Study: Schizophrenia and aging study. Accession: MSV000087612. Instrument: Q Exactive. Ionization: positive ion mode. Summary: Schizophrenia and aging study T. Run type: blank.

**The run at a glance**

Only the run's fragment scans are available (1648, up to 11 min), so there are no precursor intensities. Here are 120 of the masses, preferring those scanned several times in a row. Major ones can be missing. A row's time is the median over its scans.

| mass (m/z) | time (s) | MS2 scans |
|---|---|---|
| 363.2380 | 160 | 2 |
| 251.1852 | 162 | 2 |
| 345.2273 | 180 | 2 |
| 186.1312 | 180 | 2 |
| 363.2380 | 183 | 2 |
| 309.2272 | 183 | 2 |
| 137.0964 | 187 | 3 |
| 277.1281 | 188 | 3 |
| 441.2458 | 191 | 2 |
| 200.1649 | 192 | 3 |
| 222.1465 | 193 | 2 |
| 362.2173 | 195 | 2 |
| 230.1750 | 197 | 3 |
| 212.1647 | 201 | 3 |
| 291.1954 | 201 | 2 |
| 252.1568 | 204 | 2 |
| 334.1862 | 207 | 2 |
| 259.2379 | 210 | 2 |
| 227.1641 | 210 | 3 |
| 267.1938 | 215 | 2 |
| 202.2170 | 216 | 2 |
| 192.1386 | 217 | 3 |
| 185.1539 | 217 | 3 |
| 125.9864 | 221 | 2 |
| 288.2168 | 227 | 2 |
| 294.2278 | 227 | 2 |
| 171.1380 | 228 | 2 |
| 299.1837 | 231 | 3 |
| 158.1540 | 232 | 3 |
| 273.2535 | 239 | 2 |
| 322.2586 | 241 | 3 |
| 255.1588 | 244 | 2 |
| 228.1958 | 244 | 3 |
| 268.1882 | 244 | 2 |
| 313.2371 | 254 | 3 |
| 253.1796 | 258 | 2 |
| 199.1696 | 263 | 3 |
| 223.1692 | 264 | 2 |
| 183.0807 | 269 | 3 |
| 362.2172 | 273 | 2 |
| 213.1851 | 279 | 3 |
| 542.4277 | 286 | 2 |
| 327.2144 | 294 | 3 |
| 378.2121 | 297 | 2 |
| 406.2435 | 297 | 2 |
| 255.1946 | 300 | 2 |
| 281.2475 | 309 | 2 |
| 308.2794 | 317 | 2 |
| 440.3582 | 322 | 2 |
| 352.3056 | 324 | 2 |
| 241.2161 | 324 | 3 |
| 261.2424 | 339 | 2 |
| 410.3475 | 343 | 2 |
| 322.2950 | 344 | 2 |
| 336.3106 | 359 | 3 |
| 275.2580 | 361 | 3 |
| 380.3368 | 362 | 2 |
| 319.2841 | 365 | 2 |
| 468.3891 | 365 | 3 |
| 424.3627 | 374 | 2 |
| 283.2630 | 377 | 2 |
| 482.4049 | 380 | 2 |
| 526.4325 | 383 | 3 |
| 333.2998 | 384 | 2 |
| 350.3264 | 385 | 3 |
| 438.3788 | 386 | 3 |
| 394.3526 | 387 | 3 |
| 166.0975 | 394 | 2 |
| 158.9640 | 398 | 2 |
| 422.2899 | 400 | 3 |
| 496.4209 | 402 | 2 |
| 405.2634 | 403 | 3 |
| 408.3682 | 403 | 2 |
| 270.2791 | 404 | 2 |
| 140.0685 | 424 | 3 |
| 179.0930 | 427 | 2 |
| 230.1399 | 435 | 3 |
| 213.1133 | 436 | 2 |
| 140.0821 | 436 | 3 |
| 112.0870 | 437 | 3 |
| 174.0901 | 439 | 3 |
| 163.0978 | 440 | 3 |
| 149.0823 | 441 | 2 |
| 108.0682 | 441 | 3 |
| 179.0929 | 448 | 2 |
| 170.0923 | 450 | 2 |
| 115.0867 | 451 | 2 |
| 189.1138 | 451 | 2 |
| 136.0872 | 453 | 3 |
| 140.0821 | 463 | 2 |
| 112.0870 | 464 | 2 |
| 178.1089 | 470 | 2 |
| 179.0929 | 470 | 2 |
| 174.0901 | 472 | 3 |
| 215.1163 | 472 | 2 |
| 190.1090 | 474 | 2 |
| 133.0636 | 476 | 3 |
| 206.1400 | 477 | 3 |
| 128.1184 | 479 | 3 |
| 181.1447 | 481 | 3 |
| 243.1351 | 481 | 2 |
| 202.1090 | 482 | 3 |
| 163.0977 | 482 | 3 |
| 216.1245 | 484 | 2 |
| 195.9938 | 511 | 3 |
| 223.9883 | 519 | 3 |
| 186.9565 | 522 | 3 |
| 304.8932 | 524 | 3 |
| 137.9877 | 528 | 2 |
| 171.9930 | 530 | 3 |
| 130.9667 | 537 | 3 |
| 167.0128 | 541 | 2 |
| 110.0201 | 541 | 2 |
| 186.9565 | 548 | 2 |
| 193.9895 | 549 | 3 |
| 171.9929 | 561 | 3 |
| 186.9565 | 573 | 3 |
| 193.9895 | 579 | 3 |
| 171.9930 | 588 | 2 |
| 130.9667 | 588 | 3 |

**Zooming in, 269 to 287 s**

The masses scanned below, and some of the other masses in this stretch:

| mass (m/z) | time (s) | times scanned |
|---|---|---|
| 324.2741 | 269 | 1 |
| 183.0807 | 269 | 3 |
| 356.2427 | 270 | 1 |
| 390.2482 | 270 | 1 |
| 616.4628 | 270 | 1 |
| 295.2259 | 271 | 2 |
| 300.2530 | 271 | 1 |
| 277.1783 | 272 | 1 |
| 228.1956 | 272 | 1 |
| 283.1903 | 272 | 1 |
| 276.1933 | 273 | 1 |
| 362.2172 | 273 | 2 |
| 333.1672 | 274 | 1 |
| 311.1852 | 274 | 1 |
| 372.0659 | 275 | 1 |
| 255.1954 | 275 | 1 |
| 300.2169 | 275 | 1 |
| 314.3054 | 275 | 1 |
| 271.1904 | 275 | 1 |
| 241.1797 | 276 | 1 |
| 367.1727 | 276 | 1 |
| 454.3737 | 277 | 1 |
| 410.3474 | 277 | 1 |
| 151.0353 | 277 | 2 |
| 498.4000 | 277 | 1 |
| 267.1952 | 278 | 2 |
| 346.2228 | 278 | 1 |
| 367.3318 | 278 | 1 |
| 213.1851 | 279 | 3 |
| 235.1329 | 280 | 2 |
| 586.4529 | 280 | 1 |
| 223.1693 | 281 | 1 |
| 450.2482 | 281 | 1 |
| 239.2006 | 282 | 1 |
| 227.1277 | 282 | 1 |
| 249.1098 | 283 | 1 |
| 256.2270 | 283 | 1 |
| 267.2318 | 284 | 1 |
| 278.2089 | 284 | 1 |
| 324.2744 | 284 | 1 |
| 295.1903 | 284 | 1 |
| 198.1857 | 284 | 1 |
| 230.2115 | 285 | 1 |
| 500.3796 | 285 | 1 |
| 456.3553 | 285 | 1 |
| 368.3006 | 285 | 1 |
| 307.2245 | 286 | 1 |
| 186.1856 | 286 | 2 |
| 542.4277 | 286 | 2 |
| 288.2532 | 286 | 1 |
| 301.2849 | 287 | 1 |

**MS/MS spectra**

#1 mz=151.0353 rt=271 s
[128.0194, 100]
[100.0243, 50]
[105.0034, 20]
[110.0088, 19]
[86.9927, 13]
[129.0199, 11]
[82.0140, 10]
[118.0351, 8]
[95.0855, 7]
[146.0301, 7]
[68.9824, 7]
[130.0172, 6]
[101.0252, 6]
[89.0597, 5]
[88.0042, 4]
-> Probably not a sample metabolite as such: magnesium adduct ion, MgC5H7N2O2+. Confidence 0.79.

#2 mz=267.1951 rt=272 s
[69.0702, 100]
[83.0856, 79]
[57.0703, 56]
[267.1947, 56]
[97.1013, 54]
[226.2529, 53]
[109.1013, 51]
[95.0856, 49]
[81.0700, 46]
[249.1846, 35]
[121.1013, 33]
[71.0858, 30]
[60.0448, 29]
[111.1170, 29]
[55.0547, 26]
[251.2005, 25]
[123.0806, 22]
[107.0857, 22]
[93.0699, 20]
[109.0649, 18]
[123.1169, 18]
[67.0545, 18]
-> Ion formula C16H27O3+; adduct and structure open. Confidence 0.99.
Annotated peaks: 267.1947 = precursor; 249.1846 = C16H25O2+; 123.1169 = C9H15+; 123.0806 = C8H11O+; 121.1013 = C9H13+; 111.1170 = C8H15+; 109.1013 = C8H13+; 109.0649 = C7H9O+; 107.0857 = C8H11+; 97.1013 = C7H13+; 95.0856 = C7H11+; 93.0699 = C7H9+; 83.0856 = C6H11+; 81.0700 = C6H9+; 71.0858 = C5H11+; 69.0702 = C5H9+; 67.0545 = C5H7+; 57.0703 = C4H9+; 55.0547 = C4H7+

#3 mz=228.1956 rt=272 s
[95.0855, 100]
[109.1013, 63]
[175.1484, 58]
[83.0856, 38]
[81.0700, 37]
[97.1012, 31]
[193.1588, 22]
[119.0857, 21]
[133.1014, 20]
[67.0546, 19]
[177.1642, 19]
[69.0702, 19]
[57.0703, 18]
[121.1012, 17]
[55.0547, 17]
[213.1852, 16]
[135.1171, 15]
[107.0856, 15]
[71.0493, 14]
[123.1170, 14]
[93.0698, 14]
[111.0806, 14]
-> Ion formula C13H26NO2+; adduct and structure open. Confidence 1.00. Class: Fatty Acyls.
Annotated peaks: 193.1588 = C13H21O+; 175.1484 = C13H19+; 135.1171 = C10H15+; 133.1014 = C10H13+; 123.1170 = C9H15+; 121.1012 = C9H13+; 119.0857 = C9H11+; 111.0806 = C7H11O+; 109.1013 = C8H13+; 107.0856 = C8H11+; 97.1012 = C7H13+; 95.0855 = C7H11+; 93.0698 = C7H9+; 83.0856 = C6H11+; 81.0700 = C6H9+; 71.0493 = C4H7O+; 69.0702 = C5H9+; 67.0546 = C5H7+; 57.0703 = C4H9+; 55.0547 = C4H7+

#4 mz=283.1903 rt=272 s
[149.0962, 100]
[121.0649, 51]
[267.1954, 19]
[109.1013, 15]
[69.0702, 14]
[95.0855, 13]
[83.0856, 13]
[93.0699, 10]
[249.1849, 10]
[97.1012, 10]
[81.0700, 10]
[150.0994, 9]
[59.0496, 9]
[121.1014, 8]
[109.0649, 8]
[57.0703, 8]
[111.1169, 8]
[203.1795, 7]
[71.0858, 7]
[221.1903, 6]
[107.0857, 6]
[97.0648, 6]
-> Likely formula C16H26O4 ([M+H]+, ion C16H27O4+). Confidence 0.92.
Annotated peaks: 221.1903 = C15H25O+; 203.1795 = C15H23+; 149.0962 = C10H13O+; 121.1014 = C9H13+; 121.0649 = C8H9O+; 111.1169 = C8H15+; 109.1013 = C8H13+; 109.0649 = C7H9O+; 107.0857 = C8H11+; 97.1012 = C7H13+; 97.0648 = C6H9O+; 95.0855 = C7H11+; 93.0699 = C7H9+; 83.0856 = C6H11+; 81.0700 = C6H9+; 71.0858 = C5H11+; 69.0702 = C5H9+; 59.0496 = C3H7O+; 57.0703 = C4H9+

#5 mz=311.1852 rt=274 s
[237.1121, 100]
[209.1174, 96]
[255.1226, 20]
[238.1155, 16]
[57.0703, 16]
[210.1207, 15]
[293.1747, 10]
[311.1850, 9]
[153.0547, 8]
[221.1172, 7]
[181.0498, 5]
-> Likely formula C17H26O5 ([M+H]+, ion C17H27O5+). Confidence 0.87.
Annotated peaks: 311.1850 = precursor; 293.1747 = C17H25O4+; 255.1226 = C13H19O5+; 237.1121 = C13H17O4+; 221.1172 = C13H17O3+; 209.1174 = C12H17O3+; 181.0498 = C9H9O4+; 153.0547 = C8H9O3+; 57.0703 = C4H9+

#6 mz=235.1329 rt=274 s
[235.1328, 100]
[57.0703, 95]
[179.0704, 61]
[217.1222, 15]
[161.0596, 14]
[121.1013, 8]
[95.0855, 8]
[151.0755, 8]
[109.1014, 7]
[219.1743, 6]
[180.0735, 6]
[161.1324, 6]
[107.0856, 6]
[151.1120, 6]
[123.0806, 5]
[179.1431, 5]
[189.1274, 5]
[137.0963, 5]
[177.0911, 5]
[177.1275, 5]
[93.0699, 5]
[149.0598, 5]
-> Ion formula C14H19O3+; adduct and structure open. Confidence 1.00.
Annotated peaks: 235.1328 = precursor; 217.1222 = C14H17O2+; 189.1274 = C13H17O+; 179.1431 = C12H19O+; 179.0704 = C10H11O3+; 177.1275 = C12H17O+; 177.0911 = C11H13O2+; 161.1324 = C12H17+; 161.0596 = C10H9O2+; 151.1120 = C10H15O+; 151.0755 = C9H11O2+; 149.0598 = C9H9O2+; 137.0963 = C9H13O+; 123.0806 = C8H11O+; 121.1013 = C9H13+; 109.1014 = C8H13+; 107.0856 = C8H11+; 95.0855 = C7H11+; 93.0699 = C7H9+; 57.0703 = C4H9+

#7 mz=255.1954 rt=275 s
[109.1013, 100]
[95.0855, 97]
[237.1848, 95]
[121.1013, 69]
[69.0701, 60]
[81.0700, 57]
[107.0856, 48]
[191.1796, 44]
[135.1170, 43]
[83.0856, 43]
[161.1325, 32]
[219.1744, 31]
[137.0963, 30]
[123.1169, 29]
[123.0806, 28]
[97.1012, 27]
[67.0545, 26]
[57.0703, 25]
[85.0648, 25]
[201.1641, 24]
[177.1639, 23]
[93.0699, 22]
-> Ion formula C15H27O3+; adduct and structure open. Confidence 1.00.
Annotated peaks: 237.1848 = C15H25O2+; 219.1744 = C15H23O+; 201.1641 = C15H21+; 191.1796 = C14H23+; 177.1639 = C13H21+; 161.1325 = C12H17+; 137.0963 = C9H13O+; 135.1170 = C10H15+; 123.1169 = C9H15+; 123.0806 = C8H11O+; 121.1013 = C9H13+; 109.1013 = C8H13+; 107.0856 = C8H11+; 97.1012 = C7H13+; 95.0855 = C7H11+; 93.0699 = C7H9+; 85.0648 = C5H9O+; 83.0856 = C6H11+; 81.0700 = C6H9+; 69.0701 = C5H9+; 67.0545 = C5H7+; 57.0703 = C4H9+

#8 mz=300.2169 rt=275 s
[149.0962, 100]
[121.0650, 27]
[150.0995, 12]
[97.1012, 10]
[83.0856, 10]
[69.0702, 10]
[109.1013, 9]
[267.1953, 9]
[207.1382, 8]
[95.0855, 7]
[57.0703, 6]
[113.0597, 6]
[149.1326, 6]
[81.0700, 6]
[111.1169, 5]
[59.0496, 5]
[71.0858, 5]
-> Appears at about the same time as scan 4, and together they fit one molecule, C16H26O4, as [M+H]+ there and [M+NH4]+ here. The ion is then C16H30NO4+.
Annotated peaks: 207.1382 = C13H19O2+; 149.1326 = C11H17+; 149.0962 = C10H13O+; 121.0650 = C8H9O+; 113.0597 = C6H9O2+; 111.1169 = C8H15+; 109.1013 = C8H13+; 97.1012 = C7H13+; 95.0855 = C7H11+; 83.0856 = C6H11+; 81.0700 = C6H9+; 71.0858 = C5H11+; 69.0702 = C5H9+; 59.0496 = C3H7O+; 57.0703 = C4H9+

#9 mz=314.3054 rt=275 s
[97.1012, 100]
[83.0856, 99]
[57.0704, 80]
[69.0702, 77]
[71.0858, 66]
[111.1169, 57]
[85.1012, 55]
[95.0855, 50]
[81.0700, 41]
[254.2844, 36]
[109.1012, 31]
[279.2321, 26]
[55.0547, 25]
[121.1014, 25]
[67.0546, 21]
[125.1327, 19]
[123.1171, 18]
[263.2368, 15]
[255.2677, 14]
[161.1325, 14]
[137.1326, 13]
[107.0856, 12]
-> Ion formula C19H40NO2+; adduct and structure open. Confidence 0.99.
Annotated peaks: 255.2677 = C17H35O+; 254.2844 = C17H36N+; 161.1325 = C12H17+; 137.1326 = C10H17+; 125.1327 = C9H17+; 123.1171 = C9H15+; 121.1014 = C9H13+; 111.1169 = C8H15+; 109.1012 = C8H13+; 107.0856 = C8H11+; 97.1012 = C7H13+; 95.0855 = C7H11+; 85.1012 = C6H13+; 83.0856 = C6H11+; 81.0700 = C6H9+; 71.0858 = C5H11+; 69.0702 = C5H9+; 67.0546 = C5H7+; 57.0704 = C4H9+; 55.0547 = C4H7+

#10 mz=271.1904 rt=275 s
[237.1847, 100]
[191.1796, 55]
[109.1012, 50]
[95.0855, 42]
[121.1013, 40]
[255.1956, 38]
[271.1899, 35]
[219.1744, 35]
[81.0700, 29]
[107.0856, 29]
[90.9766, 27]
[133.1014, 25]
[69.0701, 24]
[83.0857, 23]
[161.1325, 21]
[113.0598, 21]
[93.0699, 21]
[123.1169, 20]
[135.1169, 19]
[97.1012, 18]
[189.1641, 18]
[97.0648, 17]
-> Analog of 1-methyl-4-(6-methylhept-5-en-2-yl)-2,3-dioxabicyclo[2.2.2]oct-5-ene (CC(C)=CCCC(C)C12C=CC(C)(CC1)OO2); mass difference +34.0055, +H2O2. So [M+H]+ of C15H26O4. The formula is firmer than the structure.
Annotated peaks: 271.1899 = precursor; 191.1796 = C14H23+; 161.1325 = C12H17+; 135.1169 = C10H15+; 133.1014 = C10H13+; 123.1169 = C9H15+; 121.1013 = C9H13+; 113.0598 = C6H9O2+; 109.1012 = C8H13+; 107.0856 = C8H11+; 97.1012 = C7H13+; 97.0648 = C6H9O+; 95.0855 = C7H11+; 93.0699 = C7H9+; 83.0857 = C6H11+; 81.0700 = C6H9+; 69.0701 = C5H9+

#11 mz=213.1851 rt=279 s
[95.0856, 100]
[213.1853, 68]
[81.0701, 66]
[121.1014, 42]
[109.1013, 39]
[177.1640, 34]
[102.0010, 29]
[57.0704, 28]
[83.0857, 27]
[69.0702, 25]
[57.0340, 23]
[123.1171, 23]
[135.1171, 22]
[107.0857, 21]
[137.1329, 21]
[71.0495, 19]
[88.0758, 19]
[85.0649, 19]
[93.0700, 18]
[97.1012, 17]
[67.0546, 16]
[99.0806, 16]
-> Likely formula C13H24O2 ([M+H]+, ion C13H25O2+). Confidence 0.89.
Annotated peaks: 213.1853 = precursor; 177.1640 = C13H21+; 137.1329 = C10H17+; 135.1171 = C10H15+; 123.1171 = C9H15+; 109.1013 = C8H13+; 107.0857 = C8H11+; 99.0806 = C6H11O+; 97.1012 = C7H13+; 95.0856 = C7H11+; 93.0700 = C7H9+; 85.0649 = C5H9O+; 83.0857 = C6H11+; 81.0701 = C6H9+; 71.0495 = C4H7O+; 69.0702 = C5H9+; 67.0546 = C5H7+; 57.0704 = C4H9+; 57.0340 = C3H5O+

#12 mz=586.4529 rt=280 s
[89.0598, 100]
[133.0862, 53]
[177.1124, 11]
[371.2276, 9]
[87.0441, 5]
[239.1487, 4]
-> Likely formula C29H60O10 ([M+NH4]+, ion C29H64NO10+). Confidence 0.83.
Annotated peaks: 371.2276 = C16H35O9+; 239.1487 = C10H23O6+; 177.1124 = C8H17O4+; 133.0862 = C6H13O3+; 89.0598 = C4H9O2+; 87.0441 = C4H7O2+

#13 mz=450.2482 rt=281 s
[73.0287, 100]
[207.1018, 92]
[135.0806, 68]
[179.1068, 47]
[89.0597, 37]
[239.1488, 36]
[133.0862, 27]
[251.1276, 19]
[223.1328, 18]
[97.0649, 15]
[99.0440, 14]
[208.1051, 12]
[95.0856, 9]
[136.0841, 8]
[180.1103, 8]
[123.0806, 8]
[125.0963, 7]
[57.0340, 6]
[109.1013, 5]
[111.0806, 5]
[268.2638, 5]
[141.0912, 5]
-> Likely formula C24H32O7 ([M+NH4]+, ion C24H36NO7+). Confidence 0.94. Class: Benzene and substituted derivatives.
Annotated peaks: 251.1276 = C14H19O4+; 239.1488 = C10H23O6+; 223.1328 = C13H19O3+; 207.1018 = C12H15O3+; 179.1068 = C11H15O2+; 141.0912 = C8H13O2+; 135.0806 = C9H11O+; 125.0963 = C8H13O+; 123.0806 = C8H11O+; 111.0806 = C7H11O+; 109.1013 = C8H13+; 99.0440 = C5H7O2+; 97.0649 = C6H9O+; 95.0856 = C7H11+; 73.0287 = C3H5O2+; 57.0340 = C3H5O+

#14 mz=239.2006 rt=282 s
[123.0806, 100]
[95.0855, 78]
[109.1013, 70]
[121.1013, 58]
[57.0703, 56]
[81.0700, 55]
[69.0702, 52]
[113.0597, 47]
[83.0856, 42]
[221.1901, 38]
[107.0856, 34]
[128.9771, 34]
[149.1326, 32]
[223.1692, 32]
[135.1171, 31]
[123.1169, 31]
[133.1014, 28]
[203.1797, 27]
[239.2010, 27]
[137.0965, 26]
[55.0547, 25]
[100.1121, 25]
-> Likely formula C15H26O2 ([M+H]+, ion C15H27O2+). Confidence 0.87.
Annotated peaks: 239.2010 = precursor; 223.1692 = C14H23O2+; 221.1901 = C15H25O+; 203.1797 = C15H23+; 149.1326 = C11H17+; 137.0965 = C9H13O+; 135.1171 = C10H15+; 123.1169 = C9H15+; 123.0806 = C8H11O+; 121.1013 = C9H13+; 113.0597 = C6H9O2+; 109.1013 = C8H13+; 107.0856 = C8H11+; 95.0855 = C7H11+; 83.0856 = C6H11+; 81.0700 = C6H9+; 69.0702 = C5H9+; 57.0703 = C4H9+; 55.0547 = C4H7+

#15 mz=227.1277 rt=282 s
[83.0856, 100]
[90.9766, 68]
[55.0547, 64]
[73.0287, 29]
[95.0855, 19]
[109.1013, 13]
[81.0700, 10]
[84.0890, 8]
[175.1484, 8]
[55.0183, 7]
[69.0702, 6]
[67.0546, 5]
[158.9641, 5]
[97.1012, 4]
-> [M+H]+ of C12H18O4; a weak lead is 1,6-Bis(acryloyloxy)hexane, C=CC(=O)OCCCCCCOC(=O)C=C or something close to it. Confidence 0.51.
Annotated peaks: 109.1013 = C8H13+; 97.1012 = C7H13+; 95.0855 = C7H11+; 83.0856 = C6H11+; 81.0700 = C6H9+; 73.0287 = C3H5O2+; 69.0702 = C5H9+; 67.0546 = C5H7+; 55.0547 = C4H7+; 55.0183 = C3H3O+
Ranked candidates for C12H18O4 [M+H]+: 1,6-Bis(acryloyloxy)hexane, C=CC(=O)OCCCCCCOC(=O)C=C: 20%; (3-methyl-5-prop-2-enoyloxypentyl) prop-2-enoate, C=CC(=O)OCCC(C)CCOC(=O)C=C: 4%; not listed: 76%

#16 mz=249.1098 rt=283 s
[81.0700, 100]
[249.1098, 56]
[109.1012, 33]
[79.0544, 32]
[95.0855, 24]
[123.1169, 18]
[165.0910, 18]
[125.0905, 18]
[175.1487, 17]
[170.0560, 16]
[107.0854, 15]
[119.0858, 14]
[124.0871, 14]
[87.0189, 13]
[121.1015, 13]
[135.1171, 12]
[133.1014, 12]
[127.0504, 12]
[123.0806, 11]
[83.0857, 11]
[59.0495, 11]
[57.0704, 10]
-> Appears at about the same time as scan 15, and the two masses fit one molecule, C12H18O4, as [M+H]+ there and [M+Na]+ here. That would make the ion C12H18NaO4+.
Annotated peaks: 249.1098 = precursor; 165.0910 = C10H13O2+; 135.1171 = C10H15+; 133.1014 = C10H13+; 123.1169 = C9H15+; 123.0806 = C8H11O+; 121.1015 = C9H13+; 119.0858 = C9H11+; 109.1012 = C8H13+; 107.0854 = C8H11+; 95.0855 = C7H11+; 83.0857 = C6H11+; 81.0700 = C6H9+; 79.0544 = C6H7+; 59.0495 = C3H7O+; 57.0704 = C4H9+

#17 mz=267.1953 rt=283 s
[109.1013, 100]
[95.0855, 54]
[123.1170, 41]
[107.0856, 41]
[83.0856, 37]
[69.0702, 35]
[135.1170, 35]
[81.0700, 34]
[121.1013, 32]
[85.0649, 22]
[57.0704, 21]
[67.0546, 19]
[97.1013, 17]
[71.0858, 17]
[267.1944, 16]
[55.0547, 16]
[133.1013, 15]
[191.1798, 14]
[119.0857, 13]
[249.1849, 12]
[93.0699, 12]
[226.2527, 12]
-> Ion formula C16H27O3+; adduct and structure open. Confidence 0.99.
Annotated peaks: 267.1944 = precursor; 249.1849 = C16H25O2+; 191.1798 = C14H23+; 135.1170 = C10H15+; 133.1013 = C10H13+; 123.1170 = C9H15+; 121.1013 = C9H13+; 119.0857 = C9H11+; 109.1013 = C8H13+; 107.0856 = C8H11+; 97.1013 = C7H13+; 95.0855 = C7H11+; 93.0699 = C7H9+; 85.0649 = C5H9O+; 83.0856 = C6H11+; 81.0700 = C6H9+; 71.0858 = C5H11+; 69.0702 = C5H9+; 67.0546 = C5H7+; 57.0704 = C4H9+; 55.0547 = C4H7+

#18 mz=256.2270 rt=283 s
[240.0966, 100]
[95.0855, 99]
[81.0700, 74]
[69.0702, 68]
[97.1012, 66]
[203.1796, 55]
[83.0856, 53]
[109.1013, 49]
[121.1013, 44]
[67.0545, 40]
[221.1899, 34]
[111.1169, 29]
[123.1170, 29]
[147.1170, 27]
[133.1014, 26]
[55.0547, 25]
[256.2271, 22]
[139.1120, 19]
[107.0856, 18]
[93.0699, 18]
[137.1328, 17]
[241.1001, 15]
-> Elutes with scan 14, and the two masses fit one molecule, C15H26O2, as [M+H]+ there and [M+NH4]+ here. The ion is then C15H30NO2+.
Annotated peaks: 256.2271 = precursor; 221.1899 = C15H25O+; 203.1796 = C15H23+; 139.1120 = C9H15O+; 137.1328 = C10H17+; 133.1014 = C10H13+; 123.1170 = C9H15+; 121.1013 = C9H13+; 111.1169 = C8H15+; 109.1013 = C8H13+; 107.0856 = C8H11+; 97.1012 = C7H13+; 95.0855 = C7H11+; 93.0699 = C7H9+; 83.0856 = C6H11+; 81.0700 = C6H9+; 69.0702 = C5H9+; 67.0545 = C5H7+; 55.0547 = C4H7+

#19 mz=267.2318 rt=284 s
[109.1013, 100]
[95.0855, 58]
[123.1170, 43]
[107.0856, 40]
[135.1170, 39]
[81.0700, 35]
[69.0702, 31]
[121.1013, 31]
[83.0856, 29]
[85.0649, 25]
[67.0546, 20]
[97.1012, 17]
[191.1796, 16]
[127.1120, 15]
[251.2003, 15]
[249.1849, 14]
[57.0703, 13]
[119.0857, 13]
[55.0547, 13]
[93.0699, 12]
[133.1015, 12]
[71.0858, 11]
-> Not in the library, but it fragments like FA 18:1 offset by -16.0313 = -CH4. Formula C17H30O2, [M+H]+. The formula is firmer than the structure.
Annotated peaks: 135.1170 = C10H15+; 133.1015 = C10H13+; 127.1120 = C8H15O+; 123.1170 = C9H15+; 121.1013 = C9H13+; 119.0857 = C9H11+; 109.1013 = C8H13+; 107.0856 = C8H11+; 97.1012 = C7H13+; 95.0855 = C7H11+; 93.0699 = C7H9+; 85.0649 = C5H9O+; 83.0856 = C6H11+; 81.0700 = C6H9+; 71.0858 = C5H11+; 69.0702 = C5H9+; 67.0546 = C5H7+; 57.0703 = C4H9+; 55.0547 = C4H7+

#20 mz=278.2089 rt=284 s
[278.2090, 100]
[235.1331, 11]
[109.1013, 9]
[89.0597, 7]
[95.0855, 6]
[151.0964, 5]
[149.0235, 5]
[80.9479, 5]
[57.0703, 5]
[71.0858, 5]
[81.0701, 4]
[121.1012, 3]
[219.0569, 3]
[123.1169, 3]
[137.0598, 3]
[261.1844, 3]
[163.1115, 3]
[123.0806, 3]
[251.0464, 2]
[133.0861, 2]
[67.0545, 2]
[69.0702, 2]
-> Ion formula C15H29NNaO2+; adduct and structure open. This ion alone may not settle the call. Confidence 0.92.
Annotated peaks: 278.2090 = precursor; 123.1169 = C9H15+; 123.0806 = C8H11O+; 121.1012 = C9H13+; 109.1013 = C8H13+; 95.0855 = C7H11+; 81.0701 = C6H9+; 71.0858 = C5H11+; 69.0702 = C5H9+; 67.0545 = C5H7+; 57.0703 = C4H9+

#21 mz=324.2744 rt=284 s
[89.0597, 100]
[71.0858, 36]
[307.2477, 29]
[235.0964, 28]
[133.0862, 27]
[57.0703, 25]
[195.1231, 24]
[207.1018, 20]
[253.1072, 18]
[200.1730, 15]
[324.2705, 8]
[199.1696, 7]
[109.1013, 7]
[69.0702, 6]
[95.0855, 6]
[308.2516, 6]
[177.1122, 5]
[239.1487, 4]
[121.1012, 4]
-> Likely formula C16H34O5 ([M+NH4]+, ion C16H38NO5+). Confidence 0.98. Class: Organooxygen compounds.
Annotated peaks: 307.2477 = C16H35O5+; 195.1231 = C8H19O5+; 177.1122 = C8H17O4+; 133.0862 = C6H13O3+; 121.1012 = C9H13+; 109.1013 = C8H13+; 95.0855 = C7H11+; 89.0597 = C4H9O2+; 71.0858 = C5H11+; 69.0702 = C5H9+; 57.0703 = C4H9+
Ranked candidates for C16H34O5 [M+NH4]+: CCCCCCCCOCCOCCOCCOCCO: 42%; 2-[2-[2-[2-(3-methylheptoxy)ethoxy]ethoxy]ethoxy]ethanol, CCCCC(C)CCOCCOCCOCCOCCO: 3%; not listed: 55%

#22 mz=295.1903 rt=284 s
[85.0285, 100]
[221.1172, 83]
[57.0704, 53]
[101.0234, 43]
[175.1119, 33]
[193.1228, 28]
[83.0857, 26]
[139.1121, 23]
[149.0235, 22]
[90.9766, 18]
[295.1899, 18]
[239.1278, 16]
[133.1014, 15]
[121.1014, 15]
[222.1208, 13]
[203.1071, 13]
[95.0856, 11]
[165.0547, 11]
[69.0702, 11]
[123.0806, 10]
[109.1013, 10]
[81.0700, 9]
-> Likely formula C17H26O4 ([M+H]+, ion C17H27O4+). Confidence 0.85.
Annotated peaks: 295.1899 = precursor; 239.1278 = C13H19O4+; 221.1172 = C13H17O3+; 193.1228 = C12H17O2+; 175.1119 = C12H15O+; 165.0547 = C9H9O3+; 149.0235 = C8H5O3+; 139.1121 = C9H15O+; 133.1014 = C10H13+; 123.0806 = C8H11O+; 121.1014 = C9H13+; 109.1013 = C8H13+; 101.0234 = C4H5O3+; 95.0856 = C7H11+; 85.0285 = C4H5O2+; 83.0857 = C6H11+; 81.0700 = C6H9+; 69.0702 = C5H9+; 57.0704 = C4H9+

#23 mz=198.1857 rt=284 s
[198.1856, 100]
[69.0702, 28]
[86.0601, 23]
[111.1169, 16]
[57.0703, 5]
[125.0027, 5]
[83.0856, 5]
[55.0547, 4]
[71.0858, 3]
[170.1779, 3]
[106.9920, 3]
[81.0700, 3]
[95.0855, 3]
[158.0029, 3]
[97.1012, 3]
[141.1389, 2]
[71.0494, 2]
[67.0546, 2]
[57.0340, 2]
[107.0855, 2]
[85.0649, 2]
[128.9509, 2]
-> Likely formula C12H23NO ([M+H]+, ion C12H24NO+). Confidence 0.85.
Annotated peaks: 198.1856 = precursor; 111.1169 = C8H15+; 107.0855 = C8H11+; 97.1012 = C7H13+; 95.0855 = C7H11+; 86.0601 = C4H8NO+; 85.0649 = C5H9O+; 83.0856 = C6H11+; 81.0700 = C6H9+; 71.0858 = C5H11+; 71.0494 = C4H7O+; 69.0702 = C5H9+; 67.0546 = C5H7+; 57.0703 = C4H9+; 57.0340 = C3H5O+; 55.0547 = C4H7+

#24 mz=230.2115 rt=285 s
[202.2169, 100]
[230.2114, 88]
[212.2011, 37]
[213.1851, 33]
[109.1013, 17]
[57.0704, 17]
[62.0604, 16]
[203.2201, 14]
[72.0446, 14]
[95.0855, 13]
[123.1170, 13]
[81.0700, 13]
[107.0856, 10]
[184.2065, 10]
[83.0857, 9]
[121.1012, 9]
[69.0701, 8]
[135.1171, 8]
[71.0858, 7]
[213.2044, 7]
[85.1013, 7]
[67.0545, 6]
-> Likely formula C13H27NO2 ([M+H]+, ion C13H28NO2+). Confidence 0.72.
Annotated peaks: 230.2114 = precursor; 213.1851 = C13H25O2+; 212.2011 = C13H26NO+; 202.2169 = C12H28NO+; 184.2065 = C12H26N+; 135.1171 = C10H15+; 123.1170 = C9H15+; 121.1012 = C9H13+; 109.1013 = C8H13+; 107.0856 = C8H11+; 95.0855 = C7H11+; 85.1013 = C6H13+; 83.0857 = C6H11+; 81.0700 = C6H9+; 72.0446 = C3H6NO+; 71.0858 = C5H11+; 69.0701 = C5H9+; 67.0545 = C5H7+; 62.0604 = C2H8NO+; 57.0704 = C4H9+
Ranked candidates for C13H27NO2 [M+H]+: N-(2-hydroxyethyl)undecanamide, CCCCCCCCCCC(=O)NCCO: 21%; not listed: 79%

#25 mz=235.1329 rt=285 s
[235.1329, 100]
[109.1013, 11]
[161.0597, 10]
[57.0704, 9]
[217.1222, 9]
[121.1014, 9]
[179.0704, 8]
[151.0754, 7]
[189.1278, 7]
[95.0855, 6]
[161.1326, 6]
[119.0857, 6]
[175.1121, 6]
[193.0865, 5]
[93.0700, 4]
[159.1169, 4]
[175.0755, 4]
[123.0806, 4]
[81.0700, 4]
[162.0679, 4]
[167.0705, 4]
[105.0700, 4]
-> Ion formula C14H19O3+; adduct and structure open. Confidence 0.99.
Annotated peaks: 235.1329 = precursor; 217.1222 = C14H17O2+; 193.0865 = C11H13O3+; 189.1278 = C13H17O+; 179.0704 = C10H11O3+; 175.1121 = C12H15O+; 175.0755 = C11H11O2+; 167.0705 = C9H11O3+; 162.0679 = C10H10O2+•; 161.1326 = C12H17+; 161.0597 = C10H9O2+; 159.1169 = C12H15+; 151.0754 = C9H11O2+; 123.0806 = C8H11O+; 121.1014 = C9H13+; 119.0857 = C9H11+; 109.1013 = C8H13+; 105.0700 = C8H9+; 95.0855 = C7H11+; 93.0700 = C7H9+; 81.0700 = C6H9+; 57.0704 = C4H9+

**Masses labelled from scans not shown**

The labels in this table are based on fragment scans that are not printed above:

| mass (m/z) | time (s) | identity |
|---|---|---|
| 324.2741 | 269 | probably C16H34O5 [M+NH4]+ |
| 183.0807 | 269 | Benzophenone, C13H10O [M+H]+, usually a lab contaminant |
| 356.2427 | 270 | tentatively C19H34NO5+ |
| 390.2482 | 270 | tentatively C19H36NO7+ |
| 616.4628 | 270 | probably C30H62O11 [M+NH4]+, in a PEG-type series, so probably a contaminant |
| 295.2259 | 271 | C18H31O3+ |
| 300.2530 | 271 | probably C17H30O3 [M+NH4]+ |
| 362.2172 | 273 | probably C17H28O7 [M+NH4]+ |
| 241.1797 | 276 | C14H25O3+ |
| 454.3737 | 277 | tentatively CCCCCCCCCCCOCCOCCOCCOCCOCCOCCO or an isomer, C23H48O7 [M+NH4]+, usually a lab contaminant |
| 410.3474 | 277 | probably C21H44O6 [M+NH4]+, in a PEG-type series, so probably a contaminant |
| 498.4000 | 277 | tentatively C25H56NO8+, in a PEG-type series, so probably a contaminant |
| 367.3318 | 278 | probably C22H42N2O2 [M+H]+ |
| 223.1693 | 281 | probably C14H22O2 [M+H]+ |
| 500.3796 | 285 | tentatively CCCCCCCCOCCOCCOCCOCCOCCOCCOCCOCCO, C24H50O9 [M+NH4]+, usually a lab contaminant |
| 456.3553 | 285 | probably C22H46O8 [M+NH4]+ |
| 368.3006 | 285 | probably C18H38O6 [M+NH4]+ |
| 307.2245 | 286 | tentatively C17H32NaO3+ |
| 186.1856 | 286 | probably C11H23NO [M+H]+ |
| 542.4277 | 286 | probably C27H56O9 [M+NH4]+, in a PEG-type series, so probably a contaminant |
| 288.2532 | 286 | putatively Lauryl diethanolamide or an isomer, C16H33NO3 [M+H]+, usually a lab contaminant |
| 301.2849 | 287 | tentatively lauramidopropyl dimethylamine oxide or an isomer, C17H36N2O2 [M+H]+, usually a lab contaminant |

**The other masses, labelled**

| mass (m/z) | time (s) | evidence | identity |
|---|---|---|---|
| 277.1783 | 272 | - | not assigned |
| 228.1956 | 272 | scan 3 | C13H26NO2+ |
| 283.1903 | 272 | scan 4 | probably C16H26O4 [M+H]+ |
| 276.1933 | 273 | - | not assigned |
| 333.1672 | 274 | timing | probably [M+Na]+ of the molecule that gives 311.1852 (C17H26O5) |
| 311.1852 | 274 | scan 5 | probably C17H26O5 [M+H]+ |
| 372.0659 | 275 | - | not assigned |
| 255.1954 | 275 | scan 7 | C15H27O3+ |
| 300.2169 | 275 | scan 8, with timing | probably [M+NH4]+ of the molecule that gives 283.1903 (C16H26O4) |
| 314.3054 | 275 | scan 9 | C19H40NO2+ |
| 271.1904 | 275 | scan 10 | probably C15H26O4 [M+H]+ |
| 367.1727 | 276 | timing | probably [M+Na]+ of the molecule that gives 362.2172 (C17H28O7) |
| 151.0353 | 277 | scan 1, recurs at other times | probably a magnesium adduct ion (perhaps background, or a peak's tail) |
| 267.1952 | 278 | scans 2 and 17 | C16H27O3+ |
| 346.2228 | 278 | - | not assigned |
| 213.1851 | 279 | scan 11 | probably C13H24O2 [M+H]+ |
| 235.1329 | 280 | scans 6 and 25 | C14H19O3+ |
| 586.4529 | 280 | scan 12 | probably C29H60O10 [M+NH4]+, in a PEG-type series, so probably a contaminant |
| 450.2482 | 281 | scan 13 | probably C24H32O7 [M+NH4]+ |
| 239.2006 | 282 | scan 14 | probably C15H26O2 [M+H]+ |
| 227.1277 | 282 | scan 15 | tentatively 1,6-Bis(acryloyloxy)hexane or an isomer, C12H18O4 [M+H]+, usually a lab contaminant |
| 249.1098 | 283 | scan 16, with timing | probably [M+Na]+ of the molecule that gives 227.1277 (tentatively 1,6-Bis(acryloyloxy)hexane or an isomer), usually a lab contaminant |
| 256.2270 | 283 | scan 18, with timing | probably [M+NH4]+ of the molecule that gives 239.2006 (C15H26O2) |
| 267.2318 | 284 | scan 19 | probably C17H30O2 [M+H]+ |
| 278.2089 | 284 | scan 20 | probably C15H29NNaO2+ |
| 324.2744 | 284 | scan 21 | probably C16H34O5 [M+NH4]+ |
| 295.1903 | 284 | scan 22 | probably C17H26O4 [M+H]+ |
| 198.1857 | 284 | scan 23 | probably C12H23NO [M+H]+ |
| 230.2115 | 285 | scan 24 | probably C13H27NO2 [M+H]+ |

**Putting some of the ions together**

- At 272 s, 2 masses probably come from one molecule, C16H26O4: 283.1903 [M+H]+ and 300.2169 [M+NH4]+.
- At 273 s, 2 masses probably come from one molecule, C17H28O7: 362.2172 [M+NH4]+ and 367.1727 [M+Na]+.
- At 274 s, 2 masses probably come from one molecule, C17H26O5: 311.1852 [M+H]+ and 333.1672 [M+Na]+.
- At 282 s, 2 masses probably come from one molecule, C15H26O2: 239.2006 [M+H]+ and 256.2270 [M+NH4]+.
- At 282 s, 2 masses probably come from one molecule, tentatively 1,6-Bis(acryloyloxy)hexane or an isomer (C12H18O4), usually a lab contaminant: 227.1277 [M+H]+ and 249.1098 [M+Na]+.